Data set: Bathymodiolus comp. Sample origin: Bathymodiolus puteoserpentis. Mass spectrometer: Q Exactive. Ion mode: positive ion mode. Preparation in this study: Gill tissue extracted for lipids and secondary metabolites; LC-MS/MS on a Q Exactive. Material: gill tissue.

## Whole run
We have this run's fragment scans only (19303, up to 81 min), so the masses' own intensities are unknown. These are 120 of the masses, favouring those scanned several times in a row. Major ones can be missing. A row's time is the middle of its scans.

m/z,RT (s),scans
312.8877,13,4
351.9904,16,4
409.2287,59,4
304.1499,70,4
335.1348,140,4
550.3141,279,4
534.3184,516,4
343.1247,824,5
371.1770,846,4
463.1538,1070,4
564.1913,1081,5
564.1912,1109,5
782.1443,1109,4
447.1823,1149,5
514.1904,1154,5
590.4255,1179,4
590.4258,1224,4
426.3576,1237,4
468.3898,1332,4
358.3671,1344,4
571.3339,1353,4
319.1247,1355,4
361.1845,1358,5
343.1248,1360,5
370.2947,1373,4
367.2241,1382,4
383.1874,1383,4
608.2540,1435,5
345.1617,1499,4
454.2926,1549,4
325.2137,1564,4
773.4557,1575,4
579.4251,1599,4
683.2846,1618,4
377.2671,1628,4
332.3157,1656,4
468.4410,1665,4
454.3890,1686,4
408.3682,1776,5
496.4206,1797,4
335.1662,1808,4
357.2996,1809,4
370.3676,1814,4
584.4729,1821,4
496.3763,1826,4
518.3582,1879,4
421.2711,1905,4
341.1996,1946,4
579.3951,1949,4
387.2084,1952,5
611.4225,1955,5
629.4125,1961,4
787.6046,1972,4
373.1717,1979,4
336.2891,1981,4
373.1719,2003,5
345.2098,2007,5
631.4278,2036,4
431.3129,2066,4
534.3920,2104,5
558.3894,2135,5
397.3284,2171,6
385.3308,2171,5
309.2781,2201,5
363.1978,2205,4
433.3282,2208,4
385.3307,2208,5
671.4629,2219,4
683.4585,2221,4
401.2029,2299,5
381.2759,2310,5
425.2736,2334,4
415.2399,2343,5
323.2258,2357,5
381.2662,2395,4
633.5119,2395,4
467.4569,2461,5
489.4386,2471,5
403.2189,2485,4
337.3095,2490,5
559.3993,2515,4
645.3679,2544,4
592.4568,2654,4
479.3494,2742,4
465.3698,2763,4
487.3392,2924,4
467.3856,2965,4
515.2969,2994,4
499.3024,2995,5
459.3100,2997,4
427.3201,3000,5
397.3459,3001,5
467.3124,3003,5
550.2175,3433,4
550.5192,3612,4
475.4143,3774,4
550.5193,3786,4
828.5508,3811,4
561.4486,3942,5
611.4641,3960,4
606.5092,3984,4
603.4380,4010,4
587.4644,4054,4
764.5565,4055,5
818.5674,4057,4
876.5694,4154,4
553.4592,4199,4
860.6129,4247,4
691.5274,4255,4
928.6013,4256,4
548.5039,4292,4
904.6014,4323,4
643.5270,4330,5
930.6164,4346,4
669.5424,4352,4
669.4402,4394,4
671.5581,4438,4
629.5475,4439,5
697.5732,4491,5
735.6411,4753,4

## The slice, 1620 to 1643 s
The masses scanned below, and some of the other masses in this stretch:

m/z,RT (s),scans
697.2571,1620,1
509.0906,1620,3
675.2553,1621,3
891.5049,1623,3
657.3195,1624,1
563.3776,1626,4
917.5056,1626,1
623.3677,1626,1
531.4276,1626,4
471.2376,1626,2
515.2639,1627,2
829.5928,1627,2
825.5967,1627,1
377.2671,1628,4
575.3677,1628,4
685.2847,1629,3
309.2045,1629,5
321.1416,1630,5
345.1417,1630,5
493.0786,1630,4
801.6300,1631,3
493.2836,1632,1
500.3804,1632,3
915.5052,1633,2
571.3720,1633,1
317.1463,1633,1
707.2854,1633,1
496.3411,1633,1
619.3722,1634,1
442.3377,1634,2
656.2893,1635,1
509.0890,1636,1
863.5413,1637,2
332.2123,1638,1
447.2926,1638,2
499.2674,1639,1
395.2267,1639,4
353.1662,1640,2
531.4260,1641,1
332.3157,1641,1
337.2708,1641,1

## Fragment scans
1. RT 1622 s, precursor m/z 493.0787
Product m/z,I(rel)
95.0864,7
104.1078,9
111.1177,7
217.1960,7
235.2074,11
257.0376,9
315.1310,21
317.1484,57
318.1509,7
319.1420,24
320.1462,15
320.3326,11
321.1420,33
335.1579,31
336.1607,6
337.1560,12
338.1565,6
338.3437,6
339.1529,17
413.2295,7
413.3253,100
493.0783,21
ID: By mass alone: 111.1177 C8H15+, 104.1078 C5H14NO+.

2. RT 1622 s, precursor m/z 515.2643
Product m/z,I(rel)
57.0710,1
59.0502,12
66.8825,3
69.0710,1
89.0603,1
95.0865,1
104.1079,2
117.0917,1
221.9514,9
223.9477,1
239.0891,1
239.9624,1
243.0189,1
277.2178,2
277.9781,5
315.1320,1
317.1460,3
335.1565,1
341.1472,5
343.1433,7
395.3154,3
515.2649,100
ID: By mass alone: 117.0917 C6H13O2+, 89.0603 C4H9O2+.

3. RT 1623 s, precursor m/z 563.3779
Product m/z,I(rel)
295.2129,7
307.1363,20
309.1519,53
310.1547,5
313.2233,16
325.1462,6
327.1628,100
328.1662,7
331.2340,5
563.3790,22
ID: Ion formula probably C27H56NaO10+. Another ion of the same compound would help confirm this.

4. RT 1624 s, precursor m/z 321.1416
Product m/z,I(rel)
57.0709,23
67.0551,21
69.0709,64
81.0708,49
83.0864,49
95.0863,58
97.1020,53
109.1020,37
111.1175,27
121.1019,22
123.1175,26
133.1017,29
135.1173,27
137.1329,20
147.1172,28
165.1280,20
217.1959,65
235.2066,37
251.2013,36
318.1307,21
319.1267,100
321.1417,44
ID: By mass alone: 165.1280 C11H17O+, 137.1329 C10H17+, 135.1173 C10H15+, 133.1017 C10H13+, 123.1175 C9H15+, 121.1019 C9H13+, 111.1175 C8H15+, 109.1020 C8H13+, 97.1020 C7H13+, 95.0863 C7H11+.

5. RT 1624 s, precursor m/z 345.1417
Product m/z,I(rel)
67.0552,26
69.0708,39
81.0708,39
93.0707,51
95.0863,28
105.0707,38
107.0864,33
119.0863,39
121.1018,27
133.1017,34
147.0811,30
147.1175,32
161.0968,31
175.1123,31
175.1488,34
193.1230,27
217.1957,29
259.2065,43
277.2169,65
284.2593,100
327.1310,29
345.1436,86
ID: By mass alone: 147.1175 C11H15+, 133.1017 C10H13+, 121.1018 C9H13+, 119.0863 C9H11+, 107.0864 C8H11+, 105.0707 C8H9+, 95.0863 C7H11+, 93.0707 C7H9+.

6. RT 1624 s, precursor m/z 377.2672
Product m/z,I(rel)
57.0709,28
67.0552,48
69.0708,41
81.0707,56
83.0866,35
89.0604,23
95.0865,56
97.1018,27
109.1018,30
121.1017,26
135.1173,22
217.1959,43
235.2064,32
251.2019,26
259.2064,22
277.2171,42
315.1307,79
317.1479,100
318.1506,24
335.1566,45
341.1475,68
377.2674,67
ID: By mass alone: 135.1173 C10H15+, 121.1017 C9H13+, 109.1018 C8H13+, 97.1018 C7H13+, 89.0604 C4H9O2+, 81.0707 C6H9+.

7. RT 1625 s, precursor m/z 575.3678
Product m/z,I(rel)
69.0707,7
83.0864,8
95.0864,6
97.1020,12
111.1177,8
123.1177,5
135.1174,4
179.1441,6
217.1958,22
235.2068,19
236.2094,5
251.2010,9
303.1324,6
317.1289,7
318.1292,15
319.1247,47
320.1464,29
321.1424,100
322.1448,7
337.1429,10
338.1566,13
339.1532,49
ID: By mass alone: 111.1177 C8H15+, 97.1020 C7H13+.

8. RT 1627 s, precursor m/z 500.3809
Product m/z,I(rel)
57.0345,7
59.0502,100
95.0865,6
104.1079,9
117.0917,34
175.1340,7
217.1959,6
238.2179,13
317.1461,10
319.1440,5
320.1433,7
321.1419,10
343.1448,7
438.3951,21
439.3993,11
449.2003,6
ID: Likely PPG (8), CC(O)COC(C)COC(C)COC(C)COC(C)COC(C)COC(C)COC(C)CO (C24H50O9, [M+NH4]+). Estimated probability 0.77.
Ranked candidates for C24H50O9 [M+NH4]+:
  PPG (8), CC(O)COC(C)COC(C)COC(C)COC(C)COC(C)COC(C)COC(C)CO, p=0.77
  none of these, p=0.23
Peaks:
  57.0345 = C3H5O+
  59.0502 = C3H7O+
  95.0865 = C7H11+
  117.0917 = C6H13O2+
  175.1340 = C9H19O3+
  217.1959 = C16H25+
  238.2179 = C15H28NO+

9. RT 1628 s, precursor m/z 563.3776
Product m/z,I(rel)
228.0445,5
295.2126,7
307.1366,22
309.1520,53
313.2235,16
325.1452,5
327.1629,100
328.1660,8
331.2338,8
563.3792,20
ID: Ion formula C27H56NaO10+; adduct and structure open. Another ion of the same compound would help confirm this.

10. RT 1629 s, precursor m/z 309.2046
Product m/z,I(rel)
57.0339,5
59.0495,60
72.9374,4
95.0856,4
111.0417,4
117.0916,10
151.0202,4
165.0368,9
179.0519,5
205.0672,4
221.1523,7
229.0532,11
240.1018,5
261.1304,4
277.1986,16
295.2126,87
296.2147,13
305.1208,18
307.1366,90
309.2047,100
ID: By mass alone: 117.0916 C6H13O2+, 59.0495 C3H7O+, 57.0339 C3H5O+.

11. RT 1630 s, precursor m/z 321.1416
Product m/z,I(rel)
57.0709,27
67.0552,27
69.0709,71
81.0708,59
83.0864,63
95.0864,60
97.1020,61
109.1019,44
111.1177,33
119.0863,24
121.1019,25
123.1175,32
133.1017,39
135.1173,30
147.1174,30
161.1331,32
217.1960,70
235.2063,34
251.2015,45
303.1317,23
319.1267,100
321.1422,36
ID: Losses from the precursor: H2O to 303.1317. By mass alone: 135.1173 C10H15+, 133.1017 C10H13+, 123.1175 C9H15+, 121.1019 C9H13+, 119.0863 C9H11+, 111.1177 C8H15+, 109.1019 C8H13+, 97.1020 C7H13+.

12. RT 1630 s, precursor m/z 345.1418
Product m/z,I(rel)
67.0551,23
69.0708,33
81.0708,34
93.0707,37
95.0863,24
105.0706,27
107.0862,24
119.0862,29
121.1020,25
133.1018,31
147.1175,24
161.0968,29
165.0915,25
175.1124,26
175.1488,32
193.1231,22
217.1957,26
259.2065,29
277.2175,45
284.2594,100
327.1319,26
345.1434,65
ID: Losses from the precursor: H2O to 327.1319. By mass alone: 147.1175 C11H15+, 133.1018 C10H13+, 121.1020 C9H13+, 119.0862 C9H11+, 107.0862 C8H11+, 105.0706 C8H9+, 95.0863 C7H11+, 93.0707 C7H9+.

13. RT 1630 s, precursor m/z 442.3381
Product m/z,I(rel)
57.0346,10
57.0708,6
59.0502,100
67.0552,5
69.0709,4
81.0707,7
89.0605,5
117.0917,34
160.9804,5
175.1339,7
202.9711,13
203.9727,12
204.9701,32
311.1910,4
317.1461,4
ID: Tentatively PPG (7), CC(O)COC(C)COC(C)COC(C)COC(C)COC(C)COC(C)CO (C21H44O8, [M+NH4]+). Estimated probability 0.63. Class: Organooxygen compounds. A better scan would help confirm this.
Ranked candidates for C21H44O8 [M+NH4]+:
  PPG (7), CC(O)COC(C)COC(C)COC(C)COC(C)COC(C)COC(C)CO, p=0.63
  CC(O)COCC(C)OCC(C)OCC(C)OCC(C)OCC(C)OCC(C)O, p=0.05
  none of these, p=0.32
Peaks:
  57.0346 = C3H5O+
  57.0708 = C4H9+
  59.0502 = C3H7O+
  67.0552 = C5H7+
  69.0709 = C5H9+
  81.0707 = C6H9+
  89.0605 = C4H9O2+
  117.0917 = C6H13O2+
  175.1339 = C9H19O3+

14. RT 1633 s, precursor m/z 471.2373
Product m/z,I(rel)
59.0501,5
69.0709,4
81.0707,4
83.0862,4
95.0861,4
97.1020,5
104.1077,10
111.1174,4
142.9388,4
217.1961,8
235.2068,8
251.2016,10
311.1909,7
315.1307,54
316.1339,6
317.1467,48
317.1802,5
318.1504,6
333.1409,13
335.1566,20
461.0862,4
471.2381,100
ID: By mass alone: 111.1174 C8H15+, 104.1077 C5H14NO+, 97.1020 C7H13+, 95.0861 C7H11+, 83.0862 C6H11+.

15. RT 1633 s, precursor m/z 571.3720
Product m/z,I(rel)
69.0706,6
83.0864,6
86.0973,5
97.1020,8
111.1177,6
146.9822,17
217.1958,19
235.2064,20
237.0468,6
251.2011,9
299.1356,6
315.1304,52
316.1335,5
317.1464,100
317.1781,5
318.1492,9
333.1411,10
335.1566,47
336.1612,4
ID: By mass alone: 111.1177 C8H15+, 97.1020 C7H13+, 69.0706 C5H9+.

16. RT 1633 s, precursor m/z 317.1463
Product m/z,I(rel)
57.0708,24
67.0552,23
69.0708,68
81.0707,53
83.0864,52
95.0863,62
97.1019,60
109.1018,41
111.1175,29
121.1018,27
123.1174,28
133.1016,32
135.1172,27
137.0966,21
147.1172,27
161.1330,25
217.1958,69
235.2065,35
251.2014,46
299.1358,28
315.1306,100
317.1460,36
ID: Ion formula probably C22H22P+. Possibly formed in the source.

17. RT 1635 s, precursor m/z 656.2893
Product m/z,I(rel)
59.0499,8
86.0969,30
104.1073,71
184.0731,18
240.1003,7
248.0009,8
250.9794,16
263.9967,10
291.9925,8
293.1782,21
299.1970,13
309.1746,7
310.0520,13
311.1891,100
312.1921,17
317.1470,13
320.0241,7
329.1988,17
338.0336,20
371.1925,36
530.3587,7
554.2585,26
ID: By mass alone: 104.1073 C5H14NO+, 86.0969 C5H12N+.

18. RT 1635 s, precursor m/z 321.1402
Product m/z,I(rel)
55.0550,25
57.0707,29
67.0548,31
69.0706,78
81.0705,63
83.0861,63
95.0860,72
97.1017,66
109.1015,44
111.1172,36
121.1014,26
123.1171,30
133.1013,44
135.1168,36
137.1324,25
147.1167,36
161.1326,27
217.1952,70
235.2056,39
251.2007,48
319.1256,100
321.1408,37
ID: Ion formula probably C21H22OP+. Possibly formed in the source.

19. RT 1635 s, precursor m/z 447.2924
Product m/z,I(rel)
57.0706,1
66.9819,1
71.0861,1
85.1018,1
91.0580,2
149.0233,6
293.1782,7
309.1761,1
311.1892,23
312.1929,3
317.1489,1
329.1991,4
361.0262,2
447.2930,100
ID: Ion formula C21H44NaO8+; adduct and structure open. Another ion of the same compound would help confirm this.

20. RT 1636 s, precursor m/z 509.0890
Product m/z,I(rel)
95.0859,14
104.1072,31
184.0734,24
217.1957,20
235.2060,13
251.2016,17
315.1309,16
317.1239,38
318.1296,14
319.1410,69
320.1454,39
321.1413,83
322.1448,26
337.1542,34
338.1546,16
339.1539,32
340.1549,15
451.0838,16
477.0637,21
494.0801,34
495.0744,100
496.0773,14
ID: Losses from the precursor: CH4O to 477.0637. By mass alone: 104.1072 C5H14NO+, 95.0859 C7H11+.

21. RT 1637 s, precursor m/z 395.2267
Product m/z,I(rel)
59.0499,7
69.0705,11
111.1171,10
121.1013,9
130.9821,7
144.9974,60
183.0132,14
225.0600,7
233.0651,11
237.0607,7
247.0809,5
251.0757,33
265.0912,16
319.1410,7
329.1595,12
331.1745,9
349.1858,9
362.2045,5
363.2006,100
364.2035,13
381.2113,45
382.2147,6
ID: Losses from the precursor: CH4O to 363.2006. By mass alone: 121.1013 C9H13+, 111.1171 C8H15+, 69.0705 C5H9+.

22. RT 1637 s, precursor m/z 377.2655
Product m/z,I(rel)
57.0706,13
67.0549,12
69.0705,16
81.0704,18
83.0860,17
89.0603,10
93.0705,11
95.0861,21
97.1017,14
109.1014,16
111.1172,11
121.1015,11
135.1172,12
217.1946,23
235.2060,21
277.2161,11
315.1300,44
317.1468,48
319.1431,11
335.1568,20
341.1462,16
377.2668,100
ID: By mass alone: 135.1172 C10H15+, 121.1015 C9H13+, 111.1172 C8H15+, 109.1014 C8H13+, 97.1017 C7H13+, 95.0861 C7H11+, 93.0705 C7H9+, 89.0603 C4H9O2+, 83.0860 C6H11+, 81.0704 C6H9+, 69.0705 C5H9+, 67.0549 C5H7+, 57.0706 C4H9+.

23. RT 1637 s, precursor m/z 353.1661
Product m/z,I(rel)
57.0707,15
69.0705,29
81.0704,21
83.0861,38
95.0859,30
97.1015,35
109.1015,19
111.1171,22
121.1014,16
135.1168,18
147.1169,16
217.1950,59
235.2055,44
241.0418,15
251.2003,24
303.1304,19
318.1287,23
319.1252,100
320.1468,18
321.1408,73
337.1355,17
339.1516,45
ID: Losses from the precursor: CH4O to 321.1408. By mass alone: 147.1169 C11H15+, 135.1168 C10H15+, 121.1014 C9H13+, 111.1171 C8H15+, 109.1015 C8H13+, 97.1015 C7H13+, 95.0859 C7H11+, 83.0861 C6H11+, 81.0704 C6H9+, 69.0705 C5H9+. Ranked ion formulas (unconfirmed): C23H26ClO+, score 0.22.

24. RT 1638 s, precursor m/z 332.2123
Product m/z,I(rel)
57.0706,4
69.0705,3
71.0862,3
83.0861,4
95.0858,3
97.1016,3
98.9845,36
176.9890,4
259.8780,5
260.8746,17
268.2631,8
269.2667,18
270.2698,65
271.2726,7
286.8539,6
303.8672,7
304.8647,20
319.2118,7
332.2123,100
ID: By mass alone: 97.1016 C7H13+, 83.0861 C6H11+.

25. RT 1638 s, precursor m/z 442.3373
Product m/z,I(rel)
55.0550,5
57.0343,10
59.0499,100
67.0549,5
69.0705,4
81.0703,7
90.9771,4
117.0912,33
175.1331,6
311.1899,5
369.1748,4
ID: Likely PPG (7), CC(O)COC(C)COC(C)COC(C)COC(C)COC(C)COC(C)CO or a close isomer (C21H44O8, [M+NH4]+). Estimated probability 0.90.
Ranked candidates for C21H44O8 [M+NH4]+:
  PPG (7), CC(O)COC(C)COC(C)COC(C)COC(C)COC(C)COC(C)CO, p=0.33
  CC(O)COCC(C)OCC(C)OCC(C)OCC(C)OCC(C)OCC(C)O, p=0.06
  none of these, p=0.61
Peaks:
  55.0550 = C4H7+
  57.0343 = C3H5O+
  59.0499 = C3H7O+
  67.0549 = C5H7+
  69.0705 = C5H9+
  81.0703 = C6H9+
  117.0912 = C6H13O2+
  175.1331 = C9H19O3+

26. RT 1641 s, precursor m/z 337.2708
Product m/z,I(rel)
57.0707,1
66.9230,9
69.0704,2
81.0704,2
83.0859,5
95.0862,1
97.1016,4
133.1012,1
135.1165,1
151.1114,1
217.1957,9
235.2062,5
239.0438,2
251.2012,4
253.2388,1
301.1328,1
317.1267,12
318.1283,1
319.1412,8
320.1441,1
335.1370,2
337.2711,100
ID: Ion formula probably C19H38NaO3+. Another ion of the same compound would help confirm this.

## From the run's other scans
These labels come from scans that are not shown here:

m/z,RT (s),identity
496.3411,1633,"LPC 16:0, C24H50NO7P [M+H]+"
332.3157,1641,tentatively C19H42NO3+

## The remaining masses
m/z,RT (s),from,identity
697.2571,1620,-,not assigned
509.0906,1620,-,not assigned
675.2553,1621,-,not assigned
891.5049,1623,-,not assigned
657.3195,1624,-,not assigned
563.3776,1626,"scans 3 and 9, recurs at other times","tentatively C27H56NaO10+ (perhaps background, or a peak's tail)"
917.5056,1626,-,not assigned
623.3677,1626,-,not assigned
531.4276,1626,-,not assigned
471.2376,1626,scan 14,not assigned
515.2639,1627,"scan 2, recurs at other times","not assigned (perhaps background, or a peak's tail)"
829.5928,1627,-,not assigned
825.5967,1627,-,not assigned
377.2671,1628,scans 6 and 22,not assigned
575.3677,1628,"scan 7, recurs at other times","not assigned (perhaps background, or a peak's tail)"
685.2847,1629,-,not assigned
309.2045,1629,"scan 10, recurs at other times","not assigned (perhaps background, or a peak's tail)"
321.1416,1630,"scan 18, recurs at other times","tentatively C21H22OP+ (perhaps background, or a peak's tail)"
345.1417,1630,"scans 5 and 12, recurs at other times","not assigned (perhaps background, or a peak's tail)"
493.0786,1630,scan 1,not assigned
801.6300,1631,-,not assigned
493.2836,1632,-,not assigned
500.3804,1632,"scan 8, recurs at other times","likely PPG (8), C24H50O9 [M+NH4]+, usually a lab contaminant (perhaps background, or a peak's tail)"
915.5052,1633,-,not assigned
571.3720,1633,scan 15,not assigned
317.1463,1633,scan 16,tentatively C22H22P+
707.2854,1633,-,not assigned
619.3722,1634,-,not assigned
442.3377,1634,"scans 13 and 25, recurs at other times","likely PPG (7) or an isomer, C21H44O8 [M+NH4]+, usually a lab contaminant (perhaps background, or a peak's tail)"
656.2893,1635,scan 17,not assigned
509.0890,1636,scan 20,not assigned
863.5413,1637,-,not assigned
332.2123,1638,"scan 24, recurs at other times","not assigned (perhaps background, or a peak's tail)"
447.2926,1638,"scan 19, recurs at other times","probably C21H44NaO8+ (perhaps background, or a peak's tail)"
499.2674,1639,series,"probably an ethoxylated polymer, one of a series 44.026 Da apart in neutral mass"
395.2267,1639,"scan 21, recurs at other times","not assigned (perhaps background, or a peak's tail)"
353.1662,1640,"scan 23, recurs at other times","not assigned (perhaps background, or a peak's tail)"
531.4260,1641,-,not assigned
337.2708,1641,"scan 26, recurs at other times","tentatively C19H38NaO3+ (perhaps background, or a peak's tail)"